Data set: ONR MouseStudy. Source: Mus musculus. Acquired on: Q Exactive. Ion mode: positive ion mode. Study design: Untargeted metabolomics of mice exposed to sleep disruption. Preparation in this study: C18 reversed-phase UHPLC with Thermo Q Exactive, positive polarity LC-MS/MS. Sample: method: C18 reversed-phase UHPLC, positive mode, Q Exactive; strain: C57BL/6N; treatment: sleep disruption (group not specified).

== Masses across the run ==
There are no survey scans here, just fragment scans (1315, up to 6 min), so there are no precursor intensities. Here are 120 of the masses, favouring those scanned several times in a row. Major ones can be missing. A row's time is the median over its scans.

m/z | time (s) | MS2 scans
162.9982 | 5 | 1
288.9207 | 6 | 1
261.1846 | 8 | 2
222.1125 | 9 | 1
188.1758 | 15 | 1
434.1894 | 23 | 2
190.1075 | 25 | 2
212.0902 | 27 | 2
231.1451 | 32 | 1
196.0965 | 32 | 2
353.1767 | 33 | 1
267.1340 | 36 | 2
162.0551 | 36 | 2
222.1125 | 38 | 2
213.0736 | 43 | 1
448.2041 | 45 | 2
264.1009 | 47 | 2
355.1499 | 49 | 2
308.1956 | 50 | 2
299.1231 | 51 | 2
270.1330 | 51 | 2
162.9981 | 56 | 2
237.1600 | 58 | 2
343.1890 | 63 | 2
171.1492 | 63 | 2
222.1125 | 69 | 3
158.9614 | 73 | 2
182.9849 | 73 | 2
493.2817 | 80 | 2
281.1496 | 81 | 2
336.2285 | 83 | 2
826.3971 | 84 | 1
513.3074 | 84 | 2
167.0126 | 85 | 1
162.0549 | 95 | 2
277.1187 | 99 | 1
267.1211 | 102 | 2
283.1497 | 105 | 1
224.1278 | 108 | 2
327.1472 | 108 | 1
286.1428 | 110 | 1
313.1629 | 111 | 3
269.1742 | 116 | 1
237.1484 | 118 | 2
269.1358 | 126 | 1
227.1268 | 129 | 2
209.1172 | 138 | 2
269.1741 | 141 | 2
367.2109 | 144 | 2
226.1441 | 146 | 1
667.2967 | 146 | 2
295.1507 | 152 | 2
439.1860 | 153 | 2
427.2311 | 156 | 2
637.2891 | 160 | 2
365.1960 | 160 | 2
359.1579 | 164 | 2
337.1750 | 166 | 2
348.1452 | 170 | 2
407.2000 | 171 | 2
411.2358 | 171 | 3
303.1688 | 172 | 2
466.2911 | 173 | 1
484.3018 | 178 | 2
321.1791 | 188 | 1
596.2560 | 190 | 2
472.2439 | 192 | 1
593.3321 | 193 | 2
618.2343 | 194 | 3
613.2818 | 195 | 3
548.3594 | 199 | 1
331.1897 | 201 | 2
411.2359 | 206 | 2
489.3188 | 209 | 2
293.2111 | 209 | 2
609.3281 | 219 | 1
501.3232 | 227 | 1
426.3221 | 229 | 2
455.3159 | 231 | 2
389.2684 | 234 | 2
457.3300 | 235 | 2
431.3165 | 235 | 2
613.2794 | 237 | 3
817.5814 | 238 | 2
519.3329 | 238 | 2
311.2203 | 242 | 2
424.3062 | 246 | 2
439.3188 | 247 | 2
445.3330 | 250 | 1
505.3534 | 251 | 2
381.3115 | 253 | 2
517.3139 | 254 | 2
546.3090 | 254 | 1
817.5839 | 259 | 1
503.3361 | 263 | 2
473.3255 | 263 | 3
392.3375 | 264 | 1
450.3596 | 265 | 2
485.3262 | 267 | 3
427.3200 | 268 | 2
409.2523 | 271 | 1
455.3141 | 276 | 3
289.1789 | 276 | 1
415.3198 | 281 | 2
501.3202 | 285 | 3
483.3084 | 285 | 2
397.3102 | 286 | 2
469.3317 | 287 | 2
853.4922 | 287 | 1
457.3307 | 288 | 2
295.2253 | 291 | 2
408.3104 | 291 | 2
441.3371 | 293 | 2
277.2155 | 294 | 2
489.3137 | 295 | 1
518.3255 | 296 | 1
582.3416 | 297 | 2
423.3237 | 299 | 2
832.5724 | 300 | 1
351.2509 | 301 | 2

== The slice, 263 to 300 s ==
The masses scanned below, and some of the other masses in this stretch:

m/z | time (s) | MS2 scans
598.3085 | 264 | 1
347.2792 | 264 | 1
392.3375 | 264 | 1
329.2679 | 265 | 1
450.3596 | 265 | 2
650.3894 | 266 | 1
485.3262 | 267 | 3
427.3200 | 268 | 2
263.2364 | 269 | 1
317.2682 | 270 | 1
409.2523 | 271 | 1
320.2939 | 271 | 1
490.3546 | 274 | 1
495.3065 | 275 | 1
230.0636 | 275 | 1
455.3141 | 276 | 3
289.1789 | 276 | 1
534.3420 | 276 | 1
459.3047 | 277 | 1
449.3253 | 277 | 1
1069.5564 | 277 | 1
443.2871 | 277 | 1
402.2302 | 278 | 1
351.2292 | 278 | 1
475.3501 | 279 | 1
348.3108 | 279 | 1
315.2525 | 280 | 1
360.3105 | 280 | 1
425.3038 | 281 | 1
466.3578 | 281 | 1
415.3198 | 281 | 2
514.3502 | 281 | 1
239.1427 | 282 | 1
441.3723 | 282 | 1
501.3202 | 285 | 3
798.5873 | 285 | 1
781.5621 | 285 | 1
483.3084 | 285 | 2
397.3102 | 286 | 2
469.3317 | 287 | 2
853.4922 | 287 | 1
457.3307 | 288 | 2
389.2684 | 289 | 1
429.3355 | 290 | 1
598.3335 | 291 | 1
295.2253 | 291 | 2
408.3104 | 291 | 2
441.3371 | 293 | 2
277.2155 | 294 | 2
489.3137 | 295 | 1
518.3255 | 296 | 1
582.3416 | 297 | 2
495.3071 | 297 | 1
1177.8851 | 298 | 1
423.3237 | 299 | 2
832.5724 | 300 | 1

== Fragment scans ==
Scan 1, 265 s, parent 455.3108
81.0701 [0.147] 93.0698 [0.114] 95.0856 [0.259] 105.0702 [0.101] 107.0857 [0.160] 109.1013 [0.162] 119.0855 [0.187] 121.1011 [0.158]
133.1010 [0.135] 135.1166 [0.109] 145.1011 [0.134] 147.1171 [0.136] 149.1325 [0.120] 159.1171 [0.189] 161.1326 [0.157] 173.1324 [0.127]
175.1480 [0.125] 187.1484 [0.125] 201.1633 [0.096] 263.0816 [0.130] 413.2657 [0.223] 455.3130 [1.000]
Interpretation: Best ion formula, uncertain: C27H44NaO4+. This ion alone may not settle the call. (p = 0.65).
Assigned peaks: 81.0701 = C6H9+; 93.0698 = C7H9+; 95.0856 = C7H11+; 105.0702 = C8H9+; 107.0857 = C8H11+; 109.1013 = C8H13+; 119.0855 = C9H11+; 135.1166 = C10H15+; 145.1011 = C11H13+; 147.1171 = C11H15+; 149.1325 = C11H17+; 159.1171 = C12H15+; 161.1326 = C12H17+; 173.1324 = C13H17+; 175.1480 = C13H19+; 187.1484 = C14H19+; 201.1633 = C15H21+; 413.2657 = C24H38NaO4+ (loss of C3H6); 455.3130 = precursor

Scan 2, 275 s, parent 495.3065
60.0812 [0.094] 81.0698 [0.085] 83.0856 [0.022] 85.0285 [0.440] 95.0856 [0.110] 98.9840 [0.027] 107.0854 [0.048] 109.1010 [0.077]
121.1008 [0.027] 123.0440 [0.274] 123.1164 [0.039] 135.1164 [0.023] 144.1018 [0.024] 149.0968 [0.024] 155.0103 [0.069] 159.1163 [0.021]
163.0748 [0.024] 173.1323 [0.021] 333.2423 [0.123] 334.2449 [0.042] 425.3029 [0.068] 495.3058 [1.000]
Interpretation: Best ion formula, uncertain: C29H44NaO5+. This ion alone may not settle the call. (p = 0.88).
Assigned peaks: 81.0698 = C6H9+; 83.0856 = C6H11+; 85.0285 = C4H5O2+; 95.0856 = C7H11+; 107.0854 = C8H11+; 109.1010 = C8H13+; 123.0440 = C7H7O2+; 123.1164 = C9H15+; 135.1164 = C10H15+; 149.0968 = C10H13O+; 159.1163 = C12H15+; 163.0748 = C10H11O2+; 173.1323 = C13H17+; 333.2423 = C21H33O3+; 495.3058 = precursor

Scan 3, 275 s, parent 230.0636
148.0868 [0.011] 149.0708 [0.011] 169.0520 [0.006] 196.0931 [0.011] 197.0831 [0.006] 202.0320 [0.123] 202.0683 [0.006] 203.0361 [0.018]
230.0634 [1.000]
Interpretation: Likely formula C13H11NOS ([M+H]+, ion C13H12NOS+). This scan alone may not settle the call. (p = 0.85).
Structure candidates for C13H11NOS [M+H]+, most likely first: CCN1C(=O)c2cccc3c(S)ccc1c23 (in silico): 0.11; not listed: 0.89
Assigned peaks: 202.0320 = C11H8NOS+ (loss of C2H4); 202.0683 = C12H12NS+ (loss of CO); 230.0634 = precursor

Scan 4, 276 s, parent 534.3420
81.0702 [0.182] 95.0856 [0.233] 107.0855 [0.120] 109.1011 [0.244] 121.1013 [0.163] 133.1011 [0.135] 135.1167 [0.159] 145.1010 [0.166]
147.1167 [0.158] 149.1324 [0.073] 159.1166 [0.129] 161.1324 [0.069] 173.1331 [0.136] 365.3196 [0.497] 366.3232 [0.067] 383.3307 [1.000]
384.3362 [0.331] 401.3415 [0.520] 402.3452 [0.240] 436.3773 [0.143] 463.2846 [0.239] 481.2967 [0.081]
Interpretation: Best ion formula, uncertain: C27H52NO7S+. This scan alone may not settle the call.

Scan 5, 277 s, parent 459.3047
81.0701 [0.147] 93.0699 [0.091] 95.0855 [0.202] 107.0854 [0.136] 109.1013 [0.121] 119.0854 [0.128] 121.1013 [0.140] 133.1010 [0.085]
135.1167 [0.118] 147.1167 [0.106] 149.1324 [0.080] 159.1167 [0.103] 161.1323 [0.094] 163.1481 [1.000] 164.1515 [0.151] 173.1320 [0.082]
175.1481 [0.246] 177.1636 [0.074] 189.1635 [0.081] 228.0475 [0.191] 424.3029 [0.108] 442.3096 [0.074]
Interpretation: Tentative formulas, best first: C23H43N2O7+, score 0.10. Fragments with one fitting formula: 173.1320 C13H17+, 163.1481 C12H19+, 161.1323 C12H17+, 159.1167 C12H15+, 149.1324 C11H17+, 147.1167 C11H15+, 135.1167 C10H15+, 119.0854 C9H11+, 109.1013 C8H13+, 107.0854 C8H11+, 95.0855 C7H11+, 93.0699 C7H9+, 81.0701 C6H9+.

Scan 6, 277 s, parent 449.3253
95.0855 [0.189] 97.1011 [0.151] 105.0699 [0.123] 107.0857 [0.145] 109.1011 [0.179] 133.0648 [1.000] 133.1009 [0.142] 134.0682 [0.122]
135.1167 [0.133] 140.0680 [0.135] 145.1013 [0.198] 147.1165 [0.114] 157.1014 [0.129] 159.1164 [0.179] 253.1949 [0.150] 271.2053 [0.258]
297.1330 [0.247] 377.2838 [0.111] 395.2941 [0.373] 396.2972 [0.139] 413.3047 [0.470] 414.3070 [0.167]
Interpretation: Best ion formula, uncertain: C27H45O5+. (p = 0.78). Class: Steroids and steroid derivatives.
Assigned peaks: 95.0855 = C7H11+; 97.1011 = C7H13+; 105.0699 = C8H9+; 107.0857 = C8H11+; 109.1011 = C8H13+; 133.0648 = C9H9O+; 135.1167 = C10H15+; 145.1013 = C11H13+; 147.1165 = C11H15+; 157.1014 = C12H13+; 159.1164 = C12H15+; 271.2053 = C19H27O+; 377.2838 = C27H37O+; 395.2941 = C27H39O2+ (loss of 3 H2O); 413.3047 = C27H41O3+ (loss of 2 H2O)

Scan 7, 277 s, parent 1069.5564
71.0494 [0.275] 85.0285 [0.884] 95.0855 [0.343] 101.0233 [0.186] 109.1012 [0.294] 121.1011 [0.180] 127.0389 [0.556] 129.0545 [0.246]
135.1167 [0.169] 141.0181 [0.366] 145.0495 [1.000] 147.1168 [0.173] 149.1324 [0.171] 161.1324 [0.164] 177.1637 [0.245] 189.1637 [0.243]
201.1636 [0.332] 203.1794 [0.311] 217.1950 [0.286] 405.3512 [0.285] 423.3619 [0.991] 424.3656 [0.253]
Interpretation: [M+H]+ of C54H84O21; probably Soyasaponin bg, CC1=C(O)C(=O)CC(OC2CC(C)(C)CC3C4=CCC5C6(C)CCC(OC7OC(C(=O)O)C(O)C(O)C7OC7OC(CO)C(O)C(O)C7OC7OC(C)C(O)C(O)C7O)C(C)(CO)C6CCC5(C)C4(C)CCC23C)O1 or a near isomer. (p = 0.90).
Structure candidates, most likely first: Soyasaponin bg, CC1=C(O)C(=O)CC(OC2CC(C)(C)CC3C4=CCC5C6(C)CCC(OC7OC(C(=O)O)C(O)C(O)C7OC7OC(CO)C(O)C(O)C7OC7OC(C)C(O)C(O)C7O)C(C)(CO)C6CCC5(C)C4(C)CCC23C)O1 as [M+H]+: 0.21; Primulic acid, CC1OC(OC2C(OC3CCC4(C)C(CCC5(C)C4CC=C4C6CC(C)(C)CCC6(CO)C(O)CC45C)C3(C)C)OC(C(=O)O)C(OC3OC(COC4OC(CO)C(O)C(O)C4O)C(O)C(O)C3O)C2O)C(O)C(O)C1O as [M+H-2H2O]+: 0.03; not listed: 0.76
Assigned peaks: 71.0494 = C4H7O+; 85.0285 = C4H5O2+; 95.0855 = C7H11+; 101.0233 = C4H5O3+; 109.1012 = C8H13+; 127.0389 = C6H7O3+; 129.0545 = C6H9O3+; 135.1167 = C10H15+; 141.0181 = C6H5O4+; 145.0495 = C6H9O4+; 147.1168 = C11H15+; 149.1324 = C11H17+; 161.1324 = C12H17+; 177.1637 = C13H21+; 189.1637 = C14H21+; 201.1636 = C15H21+; 203.1794 = C15H23+; 217.1950 = C16H25+; 405.3512 = C30H45+; 423.3619 = C30H47O+

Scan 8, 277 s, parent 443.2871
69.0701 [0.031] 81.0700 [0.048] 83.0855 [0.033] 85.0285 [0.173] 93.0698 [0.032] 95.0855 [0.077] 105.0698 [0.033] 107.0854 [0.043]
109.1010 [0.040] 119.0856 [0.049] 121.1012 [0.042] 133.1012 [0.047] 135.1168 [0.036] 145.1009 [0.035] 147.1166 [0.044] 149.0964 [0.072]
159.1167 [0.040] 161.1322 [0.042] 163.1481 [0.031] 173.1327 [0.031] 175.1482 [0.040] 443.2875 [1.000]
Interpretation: Tentative formulas, best first: C20H43O10+, score 0.13. Fragments with one fitting formula: 173.1327 C13H17+, 163.1481 C12H19+, 161.1322 C12H17+, 159.1167 C12H15+, 149.0964 C10H13O+, 147.1166 C11H15+, 145.1009 C11H13+, 135.1168 C10H15+, 119.0856 C9H11+, 109.1010 C8H13+, 107.0854 C8H11+, 105.0698 C8H9+, 95.0855 C7H11+, 93.0698 C7H9+, 85.0285 C4H5O2+, 83.0855 C6H11+, 81.0700 C6H9+, 69.0701 C5H9+.

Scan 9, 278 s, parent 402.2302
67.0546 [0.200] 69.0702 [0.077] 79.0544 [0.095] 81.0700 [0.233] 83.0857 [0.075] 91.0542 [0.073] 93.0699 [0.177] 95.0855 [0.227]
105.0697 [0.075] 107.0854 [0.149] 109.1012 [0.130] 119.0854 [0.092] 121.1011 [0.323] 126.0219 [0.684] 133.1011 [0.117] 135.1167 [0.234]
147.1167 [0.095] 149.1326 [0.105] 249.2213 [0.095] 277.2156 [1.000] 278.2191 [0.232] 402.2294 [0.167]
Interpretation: A weak lead: FA 18:3;O amide of taurine, C20H35NO5S, [M+H]+. (p = 0.62).
Assigned peaks: 67.0546 = C5H7+; 69.0702 = C5H9+; 79.0544 = C6H7+; 81.0700 = C6H9+; 83.0857 = C6H11+; 91.0542 = C7H7+; 93.0699 = C7H9+; 95.0855 = C7H11+; 105.0697 = C8H9+; 107.0854 = C8H11+; 109.1012 = C8H13+; 119.0854 = C9H11+; 126.0219 = C2H8NO3S+; 135.1167 = C10H15+; 147.1167 = C11H15+; 149.1326 = C11H17+; 249.2213 = C17H29O+; 277.2156 = C18H29O2+; 402.2294 = precursor

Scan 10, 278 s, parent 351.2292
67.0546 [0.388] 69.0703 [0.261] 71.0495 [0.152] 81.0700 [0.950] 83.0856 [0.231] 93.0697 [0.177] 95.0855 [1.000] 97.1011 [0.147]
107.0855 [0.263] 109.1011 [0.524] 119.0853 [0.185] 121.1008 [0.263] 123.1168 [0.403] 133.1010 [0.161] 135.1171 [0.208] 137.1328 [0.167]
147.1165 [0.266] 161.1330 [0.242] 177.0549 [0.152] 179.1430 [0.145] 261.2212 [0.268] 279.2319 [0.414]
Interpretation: Best ion formula, uncertain: C24H31O2+. May be an in-source fragment. (p = 0.83).
Assigned peaks: 67.0546 = C5H7+; 69.0703 = C5H9+; 71.0495 = C4H7O+; 81.0700 = C6H9+; 83.0856 = C6H11+; 93.0697 = C7H9+; 95.0855 = C7H11+; 97.1011 = C7H13+; 107.0855 = C8H11+; 109.1011 = C8H13+; 119.0853 = C9H11+; 123.1168 = C9H15+; 135.1171 = C10H15+; 137.1328 = C10H17+; 147.1165 = C11H15+; 161.1330 = C12H17+; 179.1430 = C12H19O+

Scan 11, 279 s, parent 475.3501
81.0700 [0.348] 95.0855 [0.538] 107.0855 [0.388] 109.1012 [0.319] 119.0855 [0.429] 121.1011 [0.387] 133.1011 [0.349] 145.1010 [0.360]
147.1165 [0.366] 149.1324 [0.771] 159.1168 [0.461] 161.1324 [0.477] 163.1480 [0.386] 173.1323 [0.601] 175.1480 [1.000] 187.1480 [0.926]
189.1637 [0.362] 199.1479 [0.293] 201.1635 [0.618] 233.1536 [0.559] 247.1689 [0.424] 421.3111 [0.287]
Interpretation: Tentative formulas, best first: C28H47N2O4+, score 0.11. Fragments with one fitting formula: 173.1323 C13H17+, 163.1480 C12H19+, 161.1324 C12H17+, 159.1168 C12H15+, 149.1324 C11H17+, 147.1165 C11H15+, 145.1010 C11H13+, 119.0855 C9H11+, 109.1012 C8H13+, 107.0855 C8H11+, 95.0855 C7H11+, 81.0700 C6H9+.

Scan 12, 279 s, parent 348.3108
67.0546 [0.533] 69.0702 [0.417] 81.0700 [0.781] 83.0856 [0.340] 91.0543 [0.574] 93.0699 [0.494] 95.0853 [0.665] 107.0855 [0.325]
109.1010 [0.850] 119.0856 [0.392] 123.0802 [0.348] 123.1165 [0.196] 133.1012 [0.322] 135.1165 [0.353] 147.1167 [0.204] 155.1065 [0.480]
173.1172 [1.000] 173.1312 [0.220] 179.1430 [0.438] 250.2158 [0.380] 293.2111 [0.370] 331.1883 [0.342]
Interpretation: Tentative formulas, best first: C19H42NO4+, score 0.59. Under C19H42NO4+: fragment formulas: 250.2158 C16H28NO+, 179.1430 C12H19O+, 173.1172 C9H17O3+, 155.1065 C9H15O2+, 147.1167 C11H15+, 135.1165 C10H15+, 123.1165 C9H15+, 123.0802 C8H11O+, 119.0856 C9H11+, 109.1010 C8H13+, 107.0855 C8H11+, 95.0853 C7H11+, 93.0699 C7H9+, 91.0543 C7H7+, 83.0856 C6H11+, 81.0700 C6H9+, 69.0702 C5H9+, 67.0546 C5H7+.

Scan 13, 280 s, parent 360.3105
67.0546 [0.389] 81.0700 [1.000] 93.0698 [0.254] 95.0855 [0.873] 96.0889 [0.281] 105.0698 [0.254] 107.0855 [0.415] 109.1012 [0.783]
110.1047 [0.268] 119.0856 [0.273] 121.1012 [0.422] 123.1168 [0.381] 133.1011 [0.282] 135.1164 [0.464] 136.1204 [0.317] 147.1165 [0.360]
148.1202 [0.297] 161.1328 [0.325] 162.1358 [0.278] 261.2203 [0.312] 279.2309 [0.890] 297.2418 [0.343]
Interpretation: Likely formula C20H38O4 ([M+NH4]+, ion C20H42NO4+). This scan alone may not settle the call. (p = 0.76).
Assigned peaks: 67.0546 = C5H7+; 81.0700 = C6H9+; 93.0698 = C7H9+; 95.0855 = C7H11+; 105.0698 = C8H9+; 107.0855 = C8H11+; 109.1012 = C8H13+; 119.0856 = C9H11+; 123.1168 = C9H15+; 135.1164 = C10H15+; 147.1165 = C11H15+; 161.1328 = C12H17+; 261.2203 = C18H29O+; 279.2309 = C18H31O2+; 297.2418 = C18H33O3+

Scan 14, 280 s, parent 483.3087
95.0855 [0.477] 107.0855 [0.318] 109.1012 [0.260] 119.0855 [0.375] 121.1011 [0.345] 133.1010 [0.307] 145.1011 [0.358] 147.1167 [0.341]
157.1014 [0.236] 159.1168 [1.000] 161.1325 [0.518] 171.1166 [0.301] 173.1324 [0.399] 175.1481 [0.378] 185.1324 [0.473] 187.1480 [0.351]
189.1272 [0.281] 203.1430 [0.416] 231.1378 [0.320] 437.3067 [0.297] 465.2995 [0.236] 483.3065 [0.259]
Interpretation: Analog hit: Arjungenin | CC1(C)CCC2(C(=O)O)CCC3(C)C(=CCC4C5(C)CC(O)C(O)C(C)(CO)C5CCC43C)C2C1O | [M+H-H2O]+ | delta -4.0313 | -H4. Ion formula C30H43O5+. The link is tentative.
Assigned peaks: 95.0855 = C7H11+; 109.1012 = C8H13+; 119.0855 = C9H11+; 145.1011 = C11H13+; 147.1167 = C11H15+; 157.1014 = C12H13+; 159.1168 = C12H15+; 161.1325 = C12H17+; 171.1166 = C13H15+; 173.1324 = C13H17+; 175.1481 = C13H19+; 185.1324 = C14H17+; 187.1480 = C14H19+; 189.1272 = C13H17O+; 231.1378 = C15H19O2+; 437.3067 = C29H41O3+ (loss of CH2O2); 483.3065 = precursor

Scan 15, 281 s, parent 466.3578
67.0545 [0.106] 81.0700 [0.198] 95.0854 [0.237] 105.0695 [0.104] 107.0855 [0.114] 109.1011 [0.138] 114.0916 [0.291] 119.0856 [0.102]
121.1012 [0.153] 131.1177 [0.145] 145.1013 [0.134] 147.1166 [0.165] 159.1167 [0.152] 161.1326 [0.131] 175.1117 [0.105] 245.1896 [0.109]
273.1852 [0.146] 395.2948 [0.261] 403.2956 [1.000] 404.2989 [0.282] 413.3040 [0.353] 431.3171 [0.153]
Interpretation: Fragments with one fitting formula: 161.1326 C12H17+, 159.1167 C12H15+, 147.1166 C11H15+, 145.1013 C11H13+, 119.0856 C9H11+, 114.0916 C6H12NO+, 109.1011 C8H13+, 107.0855 C8H11+, 105.0695 C8H9+, 95.0854 C7H11+, 81.0700 C6H9+, 67.0545 C5H7+.

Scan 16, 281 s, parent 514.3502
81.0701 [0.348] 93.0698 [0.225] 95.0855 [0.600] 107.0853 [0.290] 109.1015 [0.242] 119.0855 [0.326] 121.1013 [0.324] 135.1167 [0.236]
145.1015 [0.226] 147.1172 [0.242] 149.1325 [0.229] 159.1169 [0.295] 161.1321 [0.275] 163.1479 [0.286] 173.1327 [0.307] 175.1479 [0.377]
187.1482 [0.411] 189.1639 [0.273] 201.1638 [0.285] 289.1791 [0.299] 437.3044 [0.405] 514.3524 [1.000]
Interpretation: Best ion formula, uncertain: C31H48NO5+. This scan alone may not settle the call. (p = 0.74).
Assigned peaks: 81.0701 = C6H9+; 93.0698 = C7H9+; 95.0855 = C7H11+; 107.0853 = C8H11+; 109.1015 = C8H13+; 119.0855 = C9H11+; 135.1167 = C10H15+; 145.1015 = C11H13+; 147.1172 = C11H15+; 149.1325 = C11H17+; 159.1169 = C12H15+; 161.1321 = C12H17+; 163.1479 = C12H19+; 173.1327 = C13H17+; 175.1479 = C13H19+; 187.1482 = C14H19+; 189.1639 = C14H21+; 201.1638 = C15H21+; 289.1791 = C18H25O3+; 437.3044 = C29H41O3+ (loss of C2H7NO2); 514.3524 = precursor

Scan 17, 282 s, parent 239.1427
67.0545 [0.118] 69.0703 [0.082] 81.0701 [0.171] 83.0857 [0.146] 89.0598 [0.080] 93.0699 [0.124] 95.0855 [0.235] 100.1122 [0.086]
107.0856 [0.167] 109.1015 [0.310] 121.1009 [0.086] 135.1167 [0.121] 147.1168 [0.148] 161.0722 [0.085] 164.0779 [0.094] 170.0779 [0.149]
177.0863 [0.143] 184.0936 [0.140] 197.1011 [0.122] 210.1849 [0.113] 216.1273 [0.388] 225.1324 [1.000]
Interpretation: Best ion formula, uncertain: C17H19O+. This spectrum alone may not be enough to confirm it. Much of the strong signal is not assigned to this ion.

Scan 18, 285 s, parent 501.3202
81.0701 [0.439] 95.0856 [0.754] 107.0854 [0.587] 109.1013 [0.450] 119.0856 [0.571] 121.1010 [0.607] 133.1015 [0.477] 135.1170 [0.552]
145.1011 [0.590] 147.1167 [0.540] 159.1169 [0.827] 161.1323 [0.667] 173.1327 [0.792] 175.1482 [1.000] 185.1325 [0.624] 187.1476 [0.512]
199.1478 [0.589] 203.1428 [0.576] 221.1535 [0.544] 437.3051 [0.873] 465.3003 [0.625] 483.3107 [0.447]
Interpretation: Ion formula C30H45O6+; adduct and structure open. (p = 1.00). Class: Prenol lipids.
Assigned peaks: 81.0701 = C6H9+; 95.0856 = C7H11+; 107.0854 = C8H11+; 109.1013 = C8H13+; 119.0856 = C9H11+; 135.1170 = C10H15+; 145.1011 = C11H13+; 147.1167 = C11H15+; 159.1169 = C12H15+; 161.1323 = C12H17+; 173.1327 = C13H17+; 175.1482 = C13H19+; 185.1325 = C14H17+; 187.1476 = C14H19+; 199.1478 = C15H19+; 203.1428 = C14H19O+; 221.1535 = C14H21O2+; 437.3051 = C29H41O3+ (loss of CH2O2 + H2O); 465.3003 = C30H41O4+ (loss of 2 H2O); 483.3107 = C30H43O5+ (loss of H2O)

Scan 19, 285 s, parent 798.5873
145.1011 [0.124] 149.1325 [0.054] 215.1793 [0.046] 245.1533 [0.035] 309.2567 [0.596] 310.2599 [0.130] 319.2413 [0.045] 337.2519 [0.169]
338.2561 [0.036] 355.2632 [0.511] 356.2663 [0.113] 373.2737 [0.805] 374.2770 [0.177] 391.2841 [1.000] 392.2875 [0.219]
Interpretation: [2M+NH4]+ of C24H38O4; probably 12-Ketolithocholic acid, CC(CCC(=O)O)C1CCC2C3CCC4CC(O)CCC4(C)C3CC(=O)C12C or a near isomer. (p = 0.78). Class: Steroids and steroid derivatives. This ion alone may not settle the call.
Assigned peaks: 145.1011 = C11H13+; 149.1325 = C11H17+; 215.1793 = C16H23+; 309.2567 = C23H33+; 319.2413 = C24H31+; 337.2519 = C24H33O+; 355.2632 = C24H35O2+; 373.2737 = C24H37O3+; 391.2841 = C24H39O4+

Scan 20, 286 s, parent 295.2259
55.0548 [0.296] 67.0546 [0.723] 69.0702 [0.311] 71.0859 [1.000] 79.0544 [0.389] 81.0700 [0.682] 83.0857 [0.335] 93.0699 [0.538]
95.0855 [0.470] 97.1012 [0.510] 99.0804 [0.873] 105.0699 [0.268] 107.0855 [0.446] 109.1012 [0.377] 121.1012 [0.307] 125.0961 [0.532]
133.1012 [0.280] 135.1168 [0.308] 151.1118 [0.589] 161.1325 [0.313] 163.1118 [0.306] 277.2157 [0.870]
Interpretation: Ion formula C18H31O3+; adduct and structure open. (p = 1.00).
Assigned peaks: 55.0548 = C4H7+; 67.0546 = C5H7+; 69.0702 = C5H9+; 71.0859 = C5H11+; 79.0544 = C6H7+; 81.0700 = C6H9+; 83.0857 = C6H11+; 93.0699 = C7H9+; 95.0855 = C7H11+; 97.1012 = C7H13+; 99.0804 = C6H11O+; 105.0699 = C8H9+; 107.0855 = C8H11+; 109.1012 = C8H13+; 125.0961 = C8H13O+; 135.1168 = C10H15+; 151.1118 = C10H15O+; 161.1325 = C12H17+; 163.1118 = C11H15O+; 277.2157 = C18H29O2+ (loss of H2O)

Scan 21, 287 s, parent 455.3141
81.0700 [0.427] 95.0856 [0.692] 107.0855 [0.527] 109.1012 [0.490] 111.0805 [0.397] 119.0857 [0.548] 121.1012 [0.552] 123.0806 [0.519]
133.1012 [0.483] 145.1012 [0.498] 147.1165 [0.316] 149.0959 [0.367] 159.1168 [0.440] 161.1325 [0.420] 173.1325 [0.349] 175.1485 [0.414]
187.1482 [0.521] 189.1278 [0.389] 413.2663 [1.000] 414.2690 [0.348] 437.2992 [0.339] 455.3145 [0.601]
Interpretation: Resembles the [M+H-H2O]+ spectrum of enoxolone (CC1(C(=O)O)CCC2(C)CCC3(C)C(=CC(=O)C4C5(C)CCC(O)C(C)(C)C5CCC43C)C2C1, m/z 453.3363); the precursor differs by +O -CH2. That gives C29H43O4+. The link is tentative.
Assigned peaks: 81.0700 = C6H9+; 95.0856 = C7H11+; 107.0855 = C8H11+; 109.1012 = C8H13+; 111.0805 = C7H11O+; 119.0857 = C9H11+; 123.0806 = C8H11O+; 145.1012 = C11H13+; 147.1165 = C11H15+; 149.0959 = C10H13O+; 159.1168 = C12H15+; 161.1325 = C12H17+; 173.1325 = C13H17+; 175.1485 = C13H19+; 187.1482 = C14H19+; 189.1278 = C13H17O+; 455.3145 = precursor

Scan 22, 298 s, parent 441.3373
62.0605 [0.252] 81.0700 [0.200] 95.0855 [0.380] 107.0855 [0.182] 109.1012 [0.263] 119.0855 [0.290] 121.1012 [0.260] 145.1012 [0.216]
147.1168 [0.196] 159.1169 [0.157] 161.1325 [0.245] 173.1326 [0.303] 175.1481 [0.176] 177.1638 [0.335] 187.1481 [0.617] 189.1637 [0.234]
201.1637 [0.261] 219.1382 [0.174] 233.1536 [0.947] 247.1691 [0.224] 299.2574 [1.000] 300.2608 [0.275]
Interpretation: Ion formula C29H45O3+; adduct and structure open. (p = 1.00).
Assigned peaks: 81.0700 = C6H9+; 95.0855 = C7H11+; 107.0855 = C8H11+; 109.1012 = C8H13+; 119.0855 = C9H11+; 145.1012 = C11H13+; 147.1168 = C11H15+; 159.1169 = C12H15+; 161.1325 = C12H17+; 173.1326 = C13H17+; 175.1481 = C13H19+; 177.1638 = C13H21+; 187.1481 = C14H19+; 189.1637 = C14H21+; 201.1637 = C15H21+; 219.1382 = C14H19O2+; 233.1536 = C15H21O2+; 247.1691 = C16H23O2+; 299.2574 = C18H35O3+

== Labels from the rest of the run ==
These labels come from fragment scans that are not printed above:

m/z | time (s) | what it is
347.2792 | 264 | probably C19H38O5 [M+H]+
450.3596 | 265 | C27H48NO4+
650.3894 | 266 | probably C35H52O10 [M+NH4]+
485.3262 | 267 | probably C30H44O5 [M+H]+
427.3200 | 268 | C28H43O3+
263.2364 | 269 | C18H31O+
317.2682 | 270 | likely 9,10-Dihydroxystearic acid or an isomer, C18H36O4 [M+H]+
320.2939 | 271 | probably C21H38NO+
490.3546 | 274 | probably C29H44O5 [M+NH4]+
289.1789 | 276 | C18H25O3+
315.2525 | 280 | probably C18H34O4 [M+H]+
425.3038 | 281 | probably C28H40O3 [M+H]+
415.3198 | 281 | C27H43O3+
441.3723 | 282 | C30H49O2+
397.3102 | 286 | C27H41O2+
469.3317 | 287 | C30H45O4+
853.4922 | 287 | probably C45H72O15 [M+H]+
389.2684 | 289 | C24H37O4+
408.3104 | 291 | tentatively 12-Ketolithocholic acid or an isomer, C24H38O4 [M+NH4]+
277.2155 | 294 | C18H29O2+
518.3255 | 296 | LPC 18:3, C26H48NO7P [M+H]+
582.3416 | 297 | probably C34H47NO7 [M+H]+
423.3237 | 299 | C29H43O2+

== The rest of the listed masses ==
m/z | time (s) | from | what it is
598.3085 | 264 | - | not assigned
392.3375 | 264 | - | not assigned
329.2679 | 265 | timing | probably [M+H-H2O]+ of the molecule that gives 347.2792 (C19H38O5)
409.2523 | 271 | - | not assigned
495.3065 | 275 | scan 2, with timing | probably [M+Na]+ of the molecule that gives 490.3546 (C29H44O5)
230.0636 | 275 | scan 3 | probably C13H11NOS [M+H]+
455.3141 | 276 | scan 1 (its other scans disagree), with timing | tentatively C27H44NaO4+, though it may just be [M+H-H2O]+ of the molecule that gives 490.3546 (C29H44O5)
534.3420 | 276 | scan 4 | tentatively C27H52NO7S+
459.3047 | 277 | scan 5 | not assigned
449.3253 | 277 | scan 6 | tentatively C27H45O5+
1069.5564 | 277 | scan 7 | likely Soyasaponin bg or an isomer, C54H84O21 [M+H]+
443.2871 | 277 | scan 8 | not assigned
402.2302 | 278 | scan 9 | tentatively FA 18:3;O amide of taurine, C20H35NO5S [M+H]+
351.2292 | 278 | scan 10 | tentatively C24H31O2+
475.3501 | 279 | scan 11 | not assigned
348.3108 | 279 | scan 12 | not assigned
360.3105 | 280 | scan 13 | probably C20H38O4 [M+NH4]+
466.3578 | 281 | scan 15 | not assigned
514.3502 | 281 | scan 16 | tentatively C31H48NO5+
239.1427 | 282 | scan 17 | tentatively C17H19O+ (the spectrum may be mixed)
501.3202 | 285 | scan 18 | C30H45O6+
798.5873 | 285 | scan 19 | likely 12-Ketolithocholic acid or an isomer, C24H38O4 [2M+NH4]+
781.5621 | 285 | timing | probably [2M+H]+ of the molecule that gives 798.5873 (likely 12-Ketolithocholic acid or an isomer)
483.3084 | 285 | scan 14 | C30H43O5+
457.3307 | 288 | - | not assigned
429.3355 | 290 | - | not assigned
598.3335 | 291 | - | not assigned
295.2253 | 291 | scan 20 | C18H31O3+
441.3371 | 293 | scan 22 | C29H45O3+
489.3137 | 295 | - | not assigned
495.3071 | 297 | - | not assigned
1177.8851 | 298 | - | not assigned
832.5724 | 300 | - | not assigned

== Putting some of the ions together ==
- At 264 s, 2 masses probably come from one molecule, C19H38O5: 347.2792 [M+H]+ and 329.2679 [M+H-H2O]+.
- At 274 s, 2 masses probably come from one molecule, C29H44O5: 490.3546 [M+NH4]+ and 495.3065 [M+Na]+.
- At 285 s, 2 masses probably come from one molecule, likely 12-Ketolithocholic acid or an isomer (C24H38O4): 798.5873 [2M+NH4]+ and 781.5621 [2M+H]+.